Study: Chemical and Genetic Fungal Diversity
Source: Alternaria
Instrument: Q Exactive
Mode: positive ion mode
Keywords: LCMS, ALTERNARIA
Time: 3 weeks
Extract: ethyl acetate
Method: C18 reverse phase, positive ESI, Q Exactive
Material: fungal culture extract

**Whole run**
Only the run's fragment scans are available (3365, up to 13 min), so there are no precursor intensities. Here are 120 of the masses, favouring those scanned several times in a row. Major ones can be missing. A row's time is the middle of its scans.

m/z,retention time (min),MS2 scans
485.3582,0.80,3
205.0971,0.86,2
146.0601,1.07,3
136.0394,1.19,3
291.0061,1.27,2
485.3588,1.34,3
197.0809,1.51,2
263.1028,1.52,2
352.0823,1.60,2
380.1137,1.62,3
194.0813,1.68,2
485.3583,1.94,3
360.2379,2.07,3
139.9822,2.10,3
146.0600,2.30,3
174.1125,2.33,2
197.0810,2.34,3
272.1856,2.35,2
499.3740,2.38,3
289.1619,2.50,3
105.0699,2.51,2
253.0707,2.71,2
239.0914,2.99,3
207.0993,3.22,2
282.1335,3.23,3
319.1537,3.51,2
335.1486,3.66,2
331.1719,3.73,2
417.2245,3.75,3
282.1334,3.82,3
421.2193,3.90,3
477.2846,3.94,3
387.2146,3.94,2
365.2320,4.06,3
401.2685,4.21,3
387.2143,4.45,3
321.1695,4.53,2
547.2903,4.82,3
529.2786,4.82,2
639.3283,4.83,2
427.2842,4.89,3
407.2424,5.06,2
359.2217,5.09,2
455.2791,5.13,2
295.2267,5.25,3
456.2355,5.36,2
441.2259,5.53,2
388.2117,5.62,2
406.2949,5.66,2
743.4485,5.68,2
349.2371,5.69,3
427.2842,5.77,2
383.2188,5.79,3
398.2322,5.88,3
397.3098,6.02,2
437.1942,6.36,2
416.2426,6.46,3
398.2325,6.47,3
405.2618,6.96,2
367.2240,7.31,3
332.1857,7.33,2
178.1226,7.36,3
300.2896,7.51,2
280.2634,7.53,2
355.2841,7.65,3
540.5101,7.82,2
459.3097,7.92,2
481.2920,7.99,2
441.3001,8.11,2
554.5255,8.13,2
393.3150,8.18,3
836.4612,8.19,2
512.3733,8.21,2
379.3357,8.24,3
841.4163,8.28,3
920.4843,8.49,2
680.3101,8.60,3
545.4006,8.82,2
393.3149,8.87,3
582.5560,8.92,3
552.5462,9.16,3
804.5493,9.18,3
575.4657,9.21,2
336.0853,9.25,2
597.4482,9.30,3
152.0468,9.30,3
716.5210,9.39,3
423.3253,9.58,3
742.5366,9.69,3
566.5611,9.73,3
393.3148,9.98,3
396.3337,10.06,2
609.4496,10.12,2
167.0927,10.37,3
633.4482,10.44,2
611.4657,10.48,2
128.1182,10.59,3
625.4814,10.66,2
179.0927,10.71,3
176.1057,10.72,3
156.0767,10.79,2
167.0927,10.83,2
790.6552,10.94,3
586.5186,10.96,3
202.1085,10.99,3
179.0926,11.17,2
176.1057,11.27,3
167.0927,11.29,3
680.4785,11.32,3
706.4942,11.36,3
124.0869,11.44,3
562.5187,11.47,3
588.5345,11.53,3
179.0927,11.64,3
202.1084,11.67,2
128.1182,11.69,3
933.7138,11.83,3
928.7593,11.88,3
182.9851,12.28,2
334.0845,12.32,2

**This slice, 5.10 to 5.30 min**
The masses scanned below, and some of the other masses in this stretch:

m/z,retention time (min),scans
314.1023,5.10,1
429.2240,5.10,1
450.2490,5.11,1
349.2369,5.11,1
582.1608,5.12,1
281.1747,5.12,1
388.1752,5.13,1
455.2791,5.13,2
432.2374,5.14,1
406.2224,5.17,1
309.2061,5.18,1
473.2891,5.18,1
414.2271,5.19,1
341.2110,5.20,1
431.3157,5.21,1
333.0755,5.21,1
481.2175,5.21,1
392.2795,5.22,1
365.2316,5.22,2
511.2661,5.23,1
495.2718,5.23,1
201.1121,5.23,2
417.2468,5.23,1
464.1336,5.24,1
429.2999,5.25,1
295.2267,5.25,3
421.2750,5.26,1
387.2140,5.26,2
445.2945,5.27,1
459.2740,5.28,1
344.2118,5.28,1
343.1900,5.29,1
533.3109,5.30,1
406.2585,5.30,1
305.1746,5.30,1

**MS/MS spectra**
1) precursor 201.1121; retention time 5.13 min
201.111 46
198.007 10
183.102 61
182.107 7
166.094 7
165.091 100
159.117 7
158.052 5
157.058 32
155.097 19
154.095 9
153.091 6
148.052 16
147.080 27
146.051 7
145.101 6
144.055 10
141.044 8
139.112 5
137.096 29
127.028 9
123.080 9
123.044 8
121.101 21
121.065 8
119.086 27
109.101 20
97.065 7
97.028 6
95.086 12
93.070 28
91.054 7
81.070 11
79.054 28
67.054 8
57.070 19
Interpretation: Likely formula C10H16O4 ([M+H]+, ion C10H17O4+). (p = 0.89).
Fragment ions: m/z 57.070 C4H9+; m/z 67.054 C5H7+; m/z 79.054 C6H7+; m/z 81.070 C6H9+; m/z 91.054 C7H7+; m/z 93.070 C7H9+; m/z 95.086 C7H11+; m/z 97.028 C5H5O2+; m/z 97.065 C6H9O+; m/z 109.101 C8H13+; m/z 119.086 C9H11+; m/z 121.065 C8H9O+; m/z 121.101 C9H13+; m/z 123.044 C7H7O2+; m/z 123.080 C8H11O+; m/z 137.096 C9H13O+; m/z 139.112 C9H15O+; m/z 147.080 C10H11O+; m/z 153.091 C9H13O2+; m/z 165.091 C10H13O2+; m/z 183.102 C10H15O3+; m/z 201.111 C10H17O4+ (precursor)

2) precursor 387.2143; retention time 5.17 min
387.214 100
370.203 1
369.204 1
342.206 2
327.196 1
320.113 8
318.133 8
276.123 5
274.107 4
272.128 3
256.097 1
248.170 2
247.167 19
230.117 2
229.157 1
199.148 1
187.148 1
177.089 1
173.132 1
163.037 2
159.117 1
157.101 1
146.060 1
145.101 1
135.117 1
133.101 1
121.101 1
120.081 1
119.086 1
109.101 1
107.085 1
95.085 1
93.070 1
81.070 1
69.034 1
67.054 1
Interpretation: Ion formula C21H32NaO5+; adduct and structure open. This scan alone may not settle the call.

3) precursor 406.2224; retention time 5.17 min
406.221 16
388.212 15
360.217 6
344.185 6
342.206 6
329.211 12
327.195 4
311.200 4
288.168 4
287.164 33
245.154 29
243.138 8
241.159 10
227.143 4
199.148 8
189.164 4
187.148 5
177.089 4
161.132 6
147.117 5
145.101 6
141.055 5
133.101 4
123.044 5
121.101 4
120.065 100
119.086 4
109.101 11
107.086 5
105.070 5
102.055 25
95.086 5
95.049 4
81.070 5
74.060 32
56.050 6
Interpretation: Likely formula C22H31NO6 ([M+H]+, ion C22H32NO6+). (p = 0.78). Likely class: Carboxylic acids and derivatives.
Fragment ions: m/z 56.050 C3H6N+; m/z 74.060 C3H8NO+; m/z 81.070 C6H9+; m/z 95.049 C6H7O+; m/z 95.086 C7H11+; m/z 102.055 C4H8NO2+; m/z 105.070 C8H9+; m/z 107.086 C8H11+; m/z 109.101 C8H13+; m/z 119.086 C9H11+; m/z 120.065 C4H10NO3+; m/z 121.101 C9H13+; m/z 123.044 C7H7O2+; m/z 133.101 C10H13+; m/z 141.055 C7H9O3+; m/z 145.101 C11H13+; m/z 147.117 C11H15+; m/z 161.132 C12H17+; m/z 187.148 C14H19+; m/z 189.164 C14H21+; m/z 199.148 C15H19+; m/z 227.143 C16H19O+; m/z 241.159 C17H21O+; m/z 243.138 C16H19O2+; m/z 245.154 C16H21O2+; m/z 287.164 C18H23O3+; m/z 311.200 C21H27O2+; m/z 327.195 C21H27O3+; m/z 329.211 C21H29O3+; m/z 342.206 C21H28NO3+; m/z 344.185 C20H26NO4+; m/z 360.217 C21H30NO4+; m/z 388.212 C22H30NO5+; m/z 406.221 C22H32NO6+ (precursor)

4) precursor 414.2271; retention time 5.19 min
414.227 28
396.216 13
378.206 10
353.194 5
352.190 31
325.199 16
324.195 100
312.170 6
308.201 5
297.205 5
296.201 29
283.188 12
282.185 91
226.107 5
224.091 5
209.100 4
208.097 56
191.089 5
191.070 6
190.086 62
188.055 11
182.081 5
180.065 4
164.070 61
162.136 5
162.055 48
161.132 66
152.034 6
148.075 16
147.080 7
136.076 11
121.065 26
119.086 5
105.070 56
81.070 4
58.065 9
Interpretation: Ion formula C24H32NO5+; adduct and structure open. (p = 0.99).
Fragment ions: m/z 58.065 C3H8N+; m/z 81.070 C6H9+; m/z 105.070 C8H9+; m/z 119.086 C9H11+; m/z 121.065 C8H9O+; m/z 136.076 C8H10NO+; m/z 147.080 C10H11O+; m/z 148.075 C9H10NO+; m/z 152.034 C7H6NO3+; m/z 161.132 C12H17+; m/z 162.055 C9H8NO2+; m/z 164.070 C9H10NO2+; m/z 180.065 C9H10NO3+; m/z 182.081 C9H12NO3+; m/z 188.055 C7H10NO5+; m/z 190.086 C11H12NO2+; m/z 191.070 C11H11O3+; m/z 208.097 C11H14NO3+; m/z 224.091 C11H14NO4+; m/z 226.107 C11H16NO4+; m/z 282.185 C19H24NO+; m/z 296.201 C20H26NO+; m/z 308.201 C21H26NO+; m/z 324.195 C21H26NO2+; m/z 352.190 C22H26NO3+; m/z 378.206 C24H28NO3+; m/z 396.216 C24H30NO4+; m/z 414.227 C24H32NO5+ (precursor)

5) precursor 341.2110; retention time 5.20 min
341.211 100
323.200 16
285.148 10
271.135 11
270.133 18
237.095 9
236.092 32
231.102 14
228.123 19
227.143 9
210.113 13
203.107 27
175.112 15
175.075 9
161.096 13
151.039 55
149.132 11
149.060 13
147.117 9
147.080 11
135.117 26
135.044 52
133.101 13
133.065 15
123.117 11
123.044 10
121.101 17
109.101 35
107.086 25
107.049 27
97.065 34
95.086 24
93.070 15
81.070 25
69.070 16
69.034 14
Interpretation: Ion formula C22H29O3+; adduct and structure open. (p = 1.00).
Fragment ions: m/z 69.034 C4H5O+; m/z 69.070 C5H9+; m/z 81.070 C6H9+; m/z 93.070 C7H9+; m/z 95.086 C7H11+; m/z 97.065 C6H9O+; m/z 107.049 C7H7O+; m/z 107.086 C8H11+; m/z 109.101 C8H13+; m/z 121.101 C9H13+; m/z 123.044 C7H7O2+; m/z 123.117 C9H15+; m/z 133.065 C9H9O+; m/z 133.101 C10H13+; m/z 135.044 C8H7O2+; m/z 135.117 C10H15+; m/z 147.080 C10H11O+; m/z 147.117 C11H15+; m/z 149.060 C9H9O2+; m/z 149.132 C11H17+; m/z 151.039 C8H7O3+; m/z 161.096 C11H13O+; m/z 175.075 C11H11O2+; m/z 175.112 C12H15O+; m/z 203.107 C13H15O2+; m/z 227.143 C16H19O+; m/z 231.102 C14H15O3+; m/z 285.148 C18H21O3+; m/z 323.200 C22H27O2+; m/z 341.211 C22H29O3+ (precursor)

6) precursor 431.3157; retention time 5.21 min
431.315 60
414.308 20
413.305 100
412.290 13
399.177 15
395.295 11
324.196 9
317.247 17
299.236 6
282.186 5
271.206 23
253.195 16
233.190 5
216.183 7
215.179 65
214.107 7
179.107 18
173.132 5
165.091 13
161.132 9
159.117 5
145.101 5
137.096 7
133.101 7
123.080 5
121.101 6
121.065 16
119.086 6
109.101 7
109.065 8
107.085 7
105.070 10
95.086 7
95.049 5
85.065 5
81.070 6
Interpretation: Ion formula C27H43O4+; adduct and structure open. (p = 1.00).
Fragment ions: m/z 81.070 C6H9+; m/z 85.065 C5H9O+; m/z 95.049 C6H7O+; m/z 95.086 C7H11+; m/z 105.070 C8H9+; m/z 107.085 C8H11+; m/z 109.065 C7H9O+; m/z 109.101 C8H13+; m/z 119.086 C9H11+; m/z 121.065 C8H9O+; m/z 121.101 C9H13+; m/z 123.080 C8H11O+; m/z 133.101 C10H13+; m/z 137.096 C9H13O+; m/z 145.101 C11H13+; m/z 159.117 C12H15+; m/z 161.132 C12H17+; m/z 165.091 C10H13O2+; m/z 173.132 C13H17+; m/z 179.107 C11H15O2+; m/z 215.179 C16H23+; m/z 233.190 C16H25O+; m/z 253.195 C19H25+; m/z 271.206 C19H27O+; m/z 299.236 C21H31O+; m/z 317.247 C21H33O2+; m/z 395.295 C27H39O2+; m/z 413.305 C27H41O3+; m/z 431.315 C27H43O4+ (precursor)

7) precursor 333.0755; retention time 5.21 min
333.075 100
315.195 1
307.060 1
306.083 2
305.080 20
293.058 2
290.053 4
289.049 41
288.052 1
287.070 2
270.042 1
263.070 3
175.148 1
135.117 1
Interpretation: Ion formula C20H13O5+; adduct and structure open. (p = 0.98).
Fragment ions: m/z 263.070 C17H11O3+; m/z 305.080 C19H13O4+; m/z 333.075 C20H13O5+ (precursor)
Structure candidates for C20H12O5 [M+H]+, most likely first: 0.16 1,4,9-trihydroxy-1,2-dihydroperylene-3,10-dione, O=c1ccc2c3c(c4ccc(O)c5c(=O)ccc2c45)C(O)CC(O)=c13; 0.84 other

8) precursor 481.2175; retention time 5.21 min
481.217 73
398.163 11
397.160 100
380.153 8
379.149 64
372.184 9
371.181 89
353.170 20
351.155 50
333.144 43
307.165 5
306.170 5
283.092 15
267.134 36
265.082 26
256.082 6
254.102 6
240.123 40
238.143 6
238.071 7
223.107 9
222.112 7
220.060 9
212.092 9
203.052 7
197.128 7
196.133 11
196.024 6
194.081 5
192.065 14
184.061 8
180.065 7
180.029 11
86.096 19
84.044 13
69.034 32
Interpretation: Formula candidates: C23H33N2O9+, score 0.62. If C23H33N2O9+: assigned product ions: 397.160 C18H25N2O8+, 379.149 C18H23N2O7+, 371.181 C17H27N2O7+, 353.170 C17H25N2O6+, 351.155 C17H23N2O6+, 333.144 C17H21N2O5+, 307.165 C16H23N2O4+, 306.170 C17H24NO4+, 283.092 C12H15N2O6+, 267.134 C13H19N2O4+, 265.082 C12H13N2O5+, 256.082 C11H14NO6+, 254.102 C12H16NO5+, 240.123 C12H18NO4+, 238.143 C13H20NO3+, 238.071 C11H12NO5+, 223.107 C11H15N2O3+, 222.112 C12H16NO3+, 220.060 C11H10NO4+, 212.092 C10H14NO4+, 197.128 C10H17N2O2+, 196.133 C11H18NO2+, 196.024 C8H6NO5+, 194.081 C10H12NO3+, 192.065 C10H10NO3+, 184.061 C8H10NO4+, 180.065 C9H10NO3+, 180.029 C8H6NO4+, 86.096 C5H12N+, 84.044 C4H6NO+, 69.034 C4H5O+.

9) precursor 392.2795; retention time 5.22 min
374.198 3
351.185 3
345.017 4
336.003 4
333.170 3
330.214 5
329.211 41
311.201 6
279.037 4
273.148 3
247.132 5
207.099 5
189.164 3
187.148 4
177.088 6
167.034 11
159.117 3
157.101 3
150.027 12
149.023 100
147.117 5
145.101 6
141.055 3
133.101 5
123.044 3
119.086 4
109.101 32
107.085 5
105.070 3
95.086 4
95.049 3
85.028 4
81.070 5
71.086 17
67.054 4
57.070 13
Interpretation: Likely formula C23H34O4 ([M+NH4]+, ion C23H38NO4+). (p = 0.98).
Fragment ions: m/z 57.070 C4H9+; m/z 67.054 C5H7+; m/z 71.086 C5H11+; m/z 81.070 C6H9+; m/z 85.028 C4H5O2+; m/z 107.085 C8H11+; m/z 109.101 C8H13+; m/z 119.086 C9H11+; m/z 133.101 C10H13+; m/z 145.101 C11H13+; m/z 147.117 C11H15+; m/z 149.023 C8H5O3+; m/z 167.034 C8H7O4+; m/z 187.148 C14H19+; m/z 311.201 C21H27O2+; m/z 329.211 C21H29O3+

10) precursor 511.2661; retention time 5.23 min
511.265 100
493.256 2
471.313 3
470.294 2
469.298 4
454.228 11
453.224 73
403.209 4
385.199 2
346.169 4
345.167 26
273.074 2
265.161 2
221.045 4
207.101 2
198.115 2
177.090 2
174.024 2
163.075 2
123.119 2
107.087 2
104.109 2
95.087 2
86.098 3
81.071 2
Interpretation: Likely formula C28H40O7 ([M+Na]+, ion C28H40NaO7+). (p = 0.94).
Fragment ions: m/z 221.045 C11H9O5+; m/z 345.167 C18H26NaO5+; m/z 403.209 C21H32NaO6+; m/z 453.224 C25H34NaO6+; m/z 511.265 C28H40NaO7+ (precursor)

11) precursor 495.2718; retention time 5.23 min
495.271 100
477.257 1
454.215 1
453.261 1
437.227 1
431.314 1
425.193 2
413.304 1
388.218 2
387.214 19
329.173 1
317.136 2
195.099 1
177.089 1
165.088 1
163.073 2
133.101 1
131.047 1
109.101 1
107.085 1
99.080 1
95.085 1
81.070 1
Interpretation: Likely formula C28H40O6 ([M+Na]+, ion C28H40NaO6+). (p = 0.95).
Fragment ions: m/z 95.085 C7H11+; m/z 163.073 C8H12NaO2+; m/z 165.088 C8H14NaO2+; m/z 177.089 C9H14NaO2+; m/z 317.136 C16H22NaO5+; m/z 329.173 C18H26NaO4+; m/z 387.214 C21H32NaO5+; m/z 425.193 C23H30NaO6+; m/z 495.271 C28H40NaO6+ (precursor)

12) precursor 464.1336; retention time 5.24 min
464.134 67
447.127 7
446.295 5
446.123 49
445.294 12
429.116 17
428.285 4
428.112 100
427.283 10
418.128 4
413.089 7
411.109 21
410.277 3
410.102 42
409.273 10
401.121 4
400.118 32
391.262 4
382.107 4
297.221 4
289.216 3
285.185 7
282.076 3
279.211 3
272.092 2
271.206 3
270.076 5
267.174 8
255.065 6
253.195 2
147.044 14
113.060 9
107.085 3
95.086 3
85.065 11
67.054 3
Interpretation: Ion formula C25H22NO8+; adduct and structure open. (p = 0.99).
Fragment ions: m/z 85.065 C5H9O+; m/z 113.060 C6H9O2+; m/z 147.044 C9H7O2+; m/z 255.065 C15H11O4+; m/z 270.076 C15H12NO4+; m/z 382.107 C24H16NO4+; m/z 400.118 C24H18NO5+; m/z 410.102 C25H16NO5+; m/z 411.109 C25H17NO5+•; m/z 428.112 C25H18NO6+; m/z 446.123 C25H20NO7+; m/z 464.134 C25H22NO8+ (precursor)

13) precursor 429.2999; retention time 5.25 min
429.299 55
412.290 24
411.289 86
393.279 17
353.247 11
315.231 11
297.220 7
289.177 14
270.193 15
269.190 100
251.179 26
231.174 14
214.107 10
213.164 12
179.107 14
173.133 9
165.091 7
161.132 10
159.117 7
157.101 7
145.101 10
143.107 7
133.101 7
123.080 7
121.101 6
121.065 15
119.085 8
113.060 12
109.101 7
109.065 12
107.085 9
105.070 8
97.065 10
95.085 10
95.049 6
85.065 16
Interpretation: Ion formula C27H41O4+; adduct and structure open. (p = 1.00).
Fragment ions: m/z 85.065 C5H9O+; m/z 95.049 C6H7O+; m/z 95.085 C7H11+; m/z 97.065 C6H9O+; m/z 105.070 C8H9+; m/z 107.085 C8H11+; m/z 109.065 C7H9O+; m/z 109.101 C8H13+; m/z 113.060 C6H9O2+; m/z 119.085 C9H11+; m/z 121.065 C8H9O+; m/z 121.101 C9H13+; m/z 123.080 C8H11O+; m/z 133.101 C10H13+; m/z 143.107 C8H15O2+; m/z 145.101 C11H13+; m/z 157.101 C12H13+; m/z 159.117 C12H15+; m/z 161.132 C12H17+; m/z 165.091 C10H13O2+; m/z 173.133 C13H17+; m/z 179.107 C11H15O2+; m/z 213.164 C16H21+; m/z 231.174 C16H23O+; m/z 251.179 C19H23+; m/z 269.190 C19H25O+; m/z 297.220 C21H29O+; m/z 315.231 C21H31O2+; m/z 353.247 C24H33O2+; m/z 393.279 C27H37O2+; m/z 411.289 C27H39O3+; m/z 429.299 C27H41O4+ (precursor)

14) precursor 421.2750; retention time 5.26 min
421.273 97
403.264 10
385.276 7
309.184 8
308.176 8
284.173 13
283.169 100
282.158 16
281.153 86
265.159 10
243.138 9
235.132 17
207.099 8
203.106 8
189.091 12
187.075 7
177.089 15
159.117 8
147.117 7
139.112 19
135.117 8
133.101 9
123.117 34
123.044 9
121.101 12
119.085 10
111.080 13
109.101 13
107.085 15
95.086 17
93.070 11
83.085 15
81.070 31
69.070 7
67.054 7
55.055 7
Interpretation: Ion formula C28H37O3+; adduct and structure open. May be an in-source fragment. (p = 0.92).
Fragment ions: m/z 55.055 C4H7+; m/z 67.054 C5H7+; m/z 69.070 C5H9+; m/z 81.070 C6H9+; m/z 83.085 C6H11+; m/z 93.070 C7H9+; m/z 95.086 C7H11+; m/z 107.085 C8H11+; m/z 109.101 C8H13+; m/z 111.080 C7H11O+; m/z 119.085 C9H11+; m/z 121.101 C9H13+; m/z 123.044 C7H7O2+; m/z 123.117 C9H15+; m/z 133.101 C10H13+; m/z 135.117 C10H15+; m/z 139.112 C9H15O+; m/z 147.117 C11H15+; m/z 159.117 C12H15+; m/z 187.075 C12H11O2+; m/z 189.091 C12H13O2+; m/z 203.106 C13H15O2+; m/z 235.132 C14H19O3+; m/z 243.138 C16H19O2+; m/z 265.159 C19H21O+; m/z 281.153 C19H21O2+; m/z 283.169 C19H23O2+; m/z 309.184 C21H25O2+; m/z 403.264 C28H35O2+; m/z 421.273 C28H37O3+ (precursor)

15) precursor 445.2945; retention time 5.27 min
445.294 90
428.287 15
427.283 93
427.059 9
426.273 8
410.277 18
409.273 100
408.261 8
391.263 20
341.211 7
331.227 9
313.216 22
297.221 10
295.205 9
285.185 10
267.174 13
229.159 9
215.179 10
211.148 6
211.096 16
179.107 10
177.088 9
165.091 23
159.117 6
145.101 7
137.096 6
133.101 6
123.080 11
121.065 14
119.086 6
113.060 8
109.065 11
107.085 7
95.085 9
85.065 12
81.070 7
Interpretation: Ion formula C27H41O5+; adduct and structure open. (p = 1.00).
Fragment ions: m/z 81.070 C6H9+; m/z 85.065 C5H9O+; m/z 95.085 C7H11+; m/z 107.085 C8H11+; m/z 109.065 C7H9O+; m/z 113.060 C6H9O2+; m/z 119.086 C9H11+; m/z 121.065 C8H9O+; m/z 123.080 C8H11O+; m/z 133.101 C10H13+; m/z 137.096 C9H13O+; m/z 145.101 C11H13+; m/z 159.117 C12H15+; m/z 165.091 C10H13O2+; m/z 179.107 C11H15O2+; m/z 211.096 C11H15O4+; m/z 211.148 C16H19+; m/z 215.179 C16H23+; m/z 229.159 C16H21O+; m/z 267.174 C19H23O+; m/z 285.185 C19H25O2+; m/z 295.205 C21H27O+; m/z 297.221 C21H29O+; m/z 313.216 C21H29O2+; m/z 331.227 C21H31O3+; m/z 341.211 C22H29O3+; m/z 391.263 C27H35O2+; m/z 409.273 C27H37O3+; m/z 427.283 C27H39O4+; m/z 445.294 C27H41O5+ (precursor)

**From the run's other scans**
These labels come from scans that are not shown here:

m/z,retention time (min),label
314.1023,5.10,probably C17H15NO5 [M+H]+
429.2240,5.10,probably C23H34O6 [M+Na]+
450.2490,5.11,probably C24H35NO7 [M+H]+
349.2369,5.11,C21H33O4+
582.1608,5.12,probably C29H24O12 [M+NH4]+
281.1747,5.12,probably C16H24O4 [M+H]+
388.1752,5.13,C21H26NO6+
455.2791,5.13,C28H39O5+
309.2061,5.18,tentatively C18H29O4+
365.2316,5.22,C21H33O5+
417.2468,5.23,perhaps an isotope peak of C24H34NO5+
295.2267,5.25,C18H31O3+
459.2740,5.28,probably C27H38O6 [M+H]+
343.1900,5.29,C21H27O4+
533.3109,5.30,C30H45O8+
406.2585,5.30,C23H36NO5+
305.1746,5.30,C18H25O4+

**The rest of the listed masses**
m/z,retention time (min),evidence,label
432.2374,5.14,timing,probably [M+H-H2O]+ of the molecule that gives 450.2490 (C24H35NO7)
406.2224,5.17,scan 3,probably C22H31NO6 [M+H]+
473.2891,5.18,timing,probably [M+H]+ of the molecule that gives 495.2718 (C28H40O6)
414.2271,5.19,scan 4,C24H32NO5+
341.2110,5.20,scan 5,C22H29O3+
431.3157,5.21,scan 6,C27H43O4+
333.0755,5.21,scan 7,C20H13O5+
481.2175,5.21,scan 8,unassigned
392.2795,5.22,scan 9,probably C23H34O4 [M+NH4]+
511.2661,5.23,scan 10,probably C28H40O7 [M+Na]+
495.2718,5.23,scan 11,probably C28H40O6 [M+Na]+
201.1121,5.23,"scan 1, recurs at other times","probably C10H16O4 [M+H]+ (perhaps background, or a peak's tail)"
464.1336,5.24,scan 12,C25H22NO8+
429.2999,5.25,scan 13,C27H41O4+
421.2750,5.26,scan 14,probably C28H37O3+
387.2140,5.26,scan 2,probably C21H32NaO5+
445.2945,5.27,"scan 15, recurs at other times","C27H41O5+ (perhaps background, or a peak's tail)"
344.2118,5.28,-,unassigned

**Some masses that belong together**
- At 5.11 min, 2 masses probably come from one molecule, C24H35NO7: 450.2490 [M+H]+ and 432.2374 [M+H-H2O]+.
- At 5.23 min, 2 masses probably come from one molecule, C28H40O6: 495.2718 [M+Na]+ and 473.2891 [M+H]+.